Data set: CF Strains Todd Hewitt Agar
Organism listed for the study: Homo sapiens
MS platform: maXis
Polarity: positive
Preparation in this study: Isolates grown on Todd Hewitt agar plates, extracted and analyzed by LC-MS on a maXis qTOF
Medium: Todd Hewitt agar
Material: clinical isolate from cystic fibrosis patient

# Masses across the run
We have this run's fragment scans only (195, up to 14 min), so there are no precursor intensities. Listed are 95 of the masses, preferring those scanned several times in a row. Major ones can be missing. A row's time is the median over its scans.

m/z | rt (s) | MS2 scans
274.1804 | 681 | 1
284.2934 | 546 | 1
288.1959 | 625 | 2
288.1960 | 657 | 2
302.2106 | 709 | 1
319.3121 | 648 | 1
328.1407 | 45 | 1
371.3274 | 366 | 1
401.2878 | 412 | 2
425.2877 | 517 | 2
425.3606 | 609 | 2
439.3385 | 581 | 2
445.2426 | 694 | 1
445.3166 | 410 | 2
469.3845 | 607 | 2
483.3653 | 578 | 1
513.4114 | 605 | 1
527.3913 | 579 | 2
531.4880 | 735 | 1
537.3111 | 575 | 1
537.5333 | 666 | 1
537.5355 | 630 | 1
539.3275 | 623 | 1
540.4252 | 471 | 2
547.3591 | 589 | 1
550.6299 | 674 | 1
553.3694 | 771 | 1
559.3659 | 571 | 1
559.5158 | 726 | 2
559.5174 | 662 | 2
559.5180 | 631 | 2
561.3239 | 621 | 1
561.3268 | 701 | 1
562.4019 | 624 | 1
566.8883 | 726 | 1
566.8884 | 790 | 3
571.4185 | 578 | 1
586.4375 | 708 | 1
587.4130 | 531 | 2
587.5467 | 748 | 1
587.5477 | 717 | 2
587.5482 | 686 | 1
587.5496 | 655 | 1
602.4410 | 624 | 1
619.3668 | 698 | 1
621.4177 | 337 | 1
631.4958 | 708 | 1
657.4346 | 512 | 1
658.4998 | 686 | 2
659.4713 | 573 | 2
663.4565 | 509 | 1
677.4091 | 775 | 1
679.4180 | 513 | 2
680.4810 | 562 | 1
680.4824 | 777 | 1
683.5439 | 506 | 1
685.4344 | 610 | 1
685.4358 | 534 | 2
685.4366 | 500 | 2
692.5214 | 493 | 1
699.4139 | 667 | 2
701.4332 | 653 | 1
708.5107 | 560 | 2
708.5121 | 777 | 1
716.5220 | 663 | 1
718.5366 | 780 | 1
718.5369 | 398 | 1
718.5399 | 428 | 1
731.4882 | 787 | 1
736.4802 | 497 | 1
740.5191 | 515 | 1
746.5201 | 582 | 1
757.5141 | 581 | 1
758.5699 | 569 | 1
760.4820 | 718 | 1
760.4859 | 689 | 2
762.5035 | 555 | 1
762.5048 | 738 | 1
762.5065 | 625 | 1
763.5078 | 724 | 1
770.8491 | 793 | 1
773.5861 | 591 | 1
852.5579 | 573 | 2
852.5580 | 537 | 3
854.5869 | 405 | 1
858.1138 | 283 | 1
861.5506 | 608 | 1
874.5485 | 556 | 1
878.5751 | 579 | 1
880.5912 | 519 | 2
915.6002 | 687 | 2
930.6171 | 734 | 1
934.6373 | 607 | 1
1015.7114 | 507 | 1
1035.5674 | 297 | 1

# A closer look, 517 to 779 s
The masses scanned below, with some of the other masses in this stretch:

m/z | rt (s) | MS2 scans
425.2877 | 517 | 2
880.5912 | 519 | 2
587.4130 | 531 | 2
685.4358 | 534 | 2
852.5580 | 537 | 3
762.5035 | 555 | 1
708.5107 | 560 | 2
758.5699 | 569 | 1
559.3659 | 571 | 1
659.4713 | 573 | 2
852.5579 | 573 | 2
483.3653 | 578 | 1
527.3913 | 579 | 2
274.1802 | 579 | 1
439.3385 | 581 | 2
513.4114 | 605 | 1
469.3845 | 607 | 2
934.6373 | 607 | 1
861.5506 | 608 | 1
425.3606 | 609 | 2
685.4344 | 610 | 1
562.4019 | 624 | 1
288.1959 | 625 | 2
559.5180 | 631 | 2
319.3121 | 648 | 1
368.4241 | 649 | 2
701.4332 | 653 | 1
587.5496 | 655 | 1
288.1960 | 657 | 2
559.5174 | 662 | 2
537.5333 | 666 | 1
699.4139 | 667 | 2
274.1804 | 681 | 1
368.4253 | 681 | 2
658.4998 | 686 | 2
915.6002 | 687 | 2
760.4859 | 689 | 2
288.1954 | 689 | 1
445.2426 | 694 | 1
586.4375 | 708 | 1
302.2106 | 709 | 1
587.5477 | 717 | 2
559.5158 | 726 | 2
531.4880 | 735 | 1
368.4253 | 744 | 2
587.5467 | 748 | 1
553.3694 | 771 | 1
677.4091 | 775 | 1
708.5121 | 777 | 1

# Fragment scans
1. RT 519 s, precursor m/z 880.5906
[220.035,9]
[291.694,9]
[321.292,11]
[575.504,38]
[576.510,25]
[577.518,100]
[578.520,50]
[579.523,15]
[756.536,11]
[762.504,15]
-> Ion formula C45H87NO13P+; adduct and structure open. Class: Glycerophospholipids.
Peak formulas, by exact mass:
  m/z 220.035 C7H11NO5P+
  m/z 575.504 C37H67O4+
  m/z 576.510 C33H71NO4P+
  m/z 577.518 C37H69O4+
  m/z 756.536 C38H79NO11P+ loss of C7H8O2

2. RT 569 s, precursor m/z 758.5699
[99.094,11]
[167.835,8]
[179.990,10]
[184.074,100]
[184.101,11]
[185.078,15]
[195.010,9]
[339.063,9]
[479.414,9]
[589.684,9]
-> Ion C42H81NO8P+, likely [M+H]+ of C42H80NO8P; structure open. Class: Glycerophospholipids.

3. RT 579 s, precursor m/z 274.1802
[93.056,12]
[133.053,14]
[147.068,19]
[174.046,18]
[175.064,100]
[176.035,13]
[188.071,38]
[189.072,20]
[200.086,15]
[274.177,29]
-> Ion C17H24NO2+, likely [M+H]+ of C17H23NO2; structure open.
Peak formulas, by exact mass:
  m/z 188.071 C11H10NO2+ loss of C6H14
Candidates for C17H23NO2 [M+H]+, with the chance of each:
  3-hydroxy-2-octyl-1H-quinolin-4-one, CCCCCCCCc1nc2ccccc2c(O)c1O (in silico): 0.10
  something else: 0.90

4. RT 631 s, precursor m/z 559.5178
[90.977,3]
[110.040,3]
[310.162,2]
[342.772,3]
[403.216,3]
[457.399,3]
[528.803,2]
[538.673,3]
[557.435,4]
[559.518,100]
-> Tentative composition C34H68N2NaO2+. Another ion of the same compound would help confirm this.

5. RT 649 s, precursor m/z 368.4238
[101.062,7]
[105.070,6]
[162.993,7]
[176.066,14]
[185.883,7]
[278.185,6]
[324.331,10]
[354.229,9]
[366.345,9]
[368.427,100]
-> Tentative composition C25H54N+. A better scan would help confirm this.

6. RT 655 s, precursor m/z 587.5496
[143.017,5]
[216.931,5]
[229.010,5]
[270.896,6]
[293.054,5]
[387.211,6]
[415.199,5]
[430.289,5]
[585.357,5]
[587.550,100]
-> Tentative composition C36H72N2NaO2+. Another ion of the same compound would help confirm this.

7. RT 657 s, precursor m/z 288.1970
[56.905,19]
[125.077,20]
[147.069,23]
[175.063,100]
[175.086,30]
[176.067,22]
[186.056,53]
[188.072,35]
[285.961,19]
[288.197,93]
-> Tentative composition C18H26NO2+.

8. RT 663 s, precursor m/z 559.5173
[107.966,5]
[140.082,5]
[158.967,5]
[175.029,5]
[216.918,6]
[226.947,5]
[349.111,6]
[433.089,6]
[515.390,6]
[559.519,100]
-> Tentative composition C34H68N2NaO2+. Another ion of the same compound would help confirm this.

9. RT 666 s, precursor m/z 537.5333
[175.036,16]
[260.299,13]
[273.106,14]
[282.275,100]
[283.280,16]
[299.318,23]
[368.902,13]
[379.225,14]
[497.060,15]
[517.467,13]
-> Tentative composition C34H69N2O2+. A better scan would help confirm this. Some main peaks are unassigned, so the spectrum may be mixed.

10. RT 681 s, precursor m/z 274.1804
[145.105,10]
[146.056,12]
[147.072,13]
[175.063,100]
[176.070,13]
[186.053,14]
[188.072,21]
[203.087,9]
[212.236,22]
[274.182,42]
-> Ion C17H24NO2+, likely [M+H]+ of C17H23NO2; structure open.
Peak formulas, by exact mass:
  m/z 176.070 C10H10NO2+ loss of C7H14
  m/z 274.182 C17H24NO2+ precursor
Candidates for C17H23NO2 [M+H]+, with the chance of each:
  3-hydroxy-2-octyl-1H-quinolin-4-one, CCCCCCCCc1nc2ccccc2c(O)c1O (in silico): 0.10
  1-hydroxy-2-octylquinolin-4-one, CCCCCCCCc1cc(=O)c2ccccc2n1O: 0.08
  something else: 0.82

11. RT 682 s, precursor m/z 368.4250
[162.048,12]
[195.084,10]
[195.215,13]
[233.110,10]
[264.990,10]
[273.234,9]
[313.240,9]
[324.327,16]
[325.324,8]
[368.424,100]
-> Tentative composition C25H54N+. A better scan would help confirm this.

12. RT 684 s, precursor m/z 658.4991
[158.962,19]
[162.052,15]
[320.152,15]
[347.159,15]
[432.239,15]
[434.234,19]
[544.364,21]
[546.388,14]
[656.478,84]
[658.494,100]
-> Formula: undetermined. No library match.

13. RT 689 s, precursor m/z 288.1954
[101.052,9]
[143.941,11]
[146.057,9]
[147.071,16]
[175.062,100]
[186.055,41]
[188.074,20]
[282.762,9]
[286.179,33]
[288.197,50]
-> Ion formula C18H26NO2+; adduct and structure open.

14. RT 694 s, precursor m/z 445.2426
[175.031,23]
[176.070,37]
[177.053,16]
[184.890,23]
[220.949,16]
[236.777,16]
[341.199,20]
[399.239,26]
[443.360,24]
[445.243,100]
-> Mass differences fit CH2O2 to 399.239. Formula: undetermined. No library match.

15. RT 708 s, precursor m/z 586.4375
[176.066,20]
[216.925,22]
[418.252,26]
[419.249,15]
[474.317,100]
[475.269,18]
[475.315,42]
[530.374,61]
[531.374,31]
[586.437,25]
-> Tentative composition C38H56N3O2+. A better scan would help confirm this.

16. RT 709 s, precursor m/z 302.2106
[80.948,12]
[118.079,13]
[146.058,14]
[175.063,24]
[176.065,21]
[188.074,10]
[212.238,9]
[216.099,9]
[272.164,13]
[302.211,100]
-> Ion C19H28NO2+, likely [M+H]+ of C19H27NO2; structure open.

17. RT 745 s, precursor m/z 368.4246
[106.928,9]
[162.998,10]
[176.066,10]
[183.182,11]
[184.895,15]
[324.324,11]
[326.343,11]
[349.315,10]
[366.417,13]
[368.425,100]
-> Tentative composition C25H54N+. A better scan would help confirm this.

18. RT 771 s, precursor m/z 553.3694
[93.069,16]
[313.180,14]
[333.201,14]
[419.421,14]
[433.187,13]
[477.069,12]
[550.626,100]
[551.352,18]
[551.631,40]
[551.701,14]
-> Formula: undetermined. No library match.

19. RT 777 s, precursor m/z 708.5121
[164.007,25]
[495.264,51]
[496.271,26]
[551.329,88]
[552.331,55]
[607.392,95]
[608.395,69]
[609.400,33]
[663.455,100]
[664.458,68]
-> Mass differences fit C2H7N to 663.455. Formula: undetermined. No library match.

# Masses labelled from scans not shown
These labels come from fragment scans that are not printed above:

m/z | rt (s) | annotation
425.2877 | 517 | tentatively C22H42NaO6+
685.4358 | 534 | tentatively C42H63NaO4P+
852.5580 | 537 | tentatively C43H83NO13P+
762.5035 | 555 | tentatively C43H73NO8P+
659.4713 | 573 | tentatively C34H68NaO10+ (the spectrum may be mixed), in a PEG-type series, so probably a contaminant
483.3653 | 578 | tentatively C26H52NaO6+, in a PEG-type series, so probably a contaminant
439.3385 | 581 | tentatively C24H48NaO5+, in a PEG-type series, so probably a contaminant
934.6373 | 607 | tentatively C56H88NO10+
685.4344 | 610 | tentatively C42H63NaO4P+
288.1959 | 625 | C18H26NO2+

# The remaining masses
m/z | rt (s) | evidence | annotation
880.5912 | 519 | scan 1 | C45H87NO13P+
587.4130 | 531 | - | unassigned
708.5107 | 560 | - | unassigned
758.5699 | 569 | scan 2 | probably C42H80NO8P [M+H]+
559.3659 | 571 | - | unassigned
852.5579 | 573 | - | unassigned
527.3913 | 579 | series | likely a PEG-type polymer or detergent, one of a series with steps of C2H4O
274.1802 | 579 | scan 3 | probably C17H23NO2 [M+H]+
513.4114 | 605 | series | likely a PEG-type polymer or detergent, one of a series with steps of C2H4O
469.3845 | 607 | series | likely a PEG-type polymer or detergent, one of a series with steps of C2H4O
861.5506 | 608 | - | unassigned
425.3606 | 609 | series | likely a PEG-type polymer or detergent, one of a series with steps of C2H4O
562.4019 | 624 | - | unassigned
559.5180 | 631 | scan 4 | tentatively C34H68N2NaO2+
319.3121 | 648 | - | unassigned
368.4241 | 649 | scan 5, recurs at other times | tentatively C25H54N+ (perhaps background, or a peak's tail)
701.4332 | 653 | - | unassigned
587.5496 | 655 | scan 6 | tentatively C36H72N2NaO2+
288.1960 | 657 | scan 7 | tentatively C18H26NO2+
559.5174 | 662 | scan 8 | tentatively C34H68N2NaO2+
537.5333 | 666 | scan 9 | tentatively C34H69N2O2+ (the spectrum may be mixed)
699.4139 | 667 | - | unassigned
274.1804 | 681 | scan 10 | probably C17H23NO2 [M+H]+
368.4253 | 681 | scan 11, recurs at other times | tentatively C25H54N+ (perhaps background, or a peak's tail)
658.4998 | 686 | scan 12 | unassigned
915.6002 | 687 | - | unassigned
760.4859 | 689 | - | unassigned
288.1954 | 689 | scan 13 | probably C18H26NO2+
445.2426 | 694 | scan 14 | unassigned
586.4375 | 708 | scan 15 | tentatively C38H56N3O2+
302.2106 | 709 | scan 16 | probably C19H27NO2 [M+H]+
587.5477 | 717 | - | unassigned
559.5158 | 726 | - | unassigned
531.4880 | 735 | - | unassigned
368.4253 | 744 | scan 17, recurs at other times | tentatively C25H54N+ (perhaps background, or a peak's tail)
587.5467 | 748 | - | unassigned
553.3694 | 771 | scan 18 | unassigned
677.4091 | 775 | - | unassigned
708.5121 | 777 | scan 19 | unassigned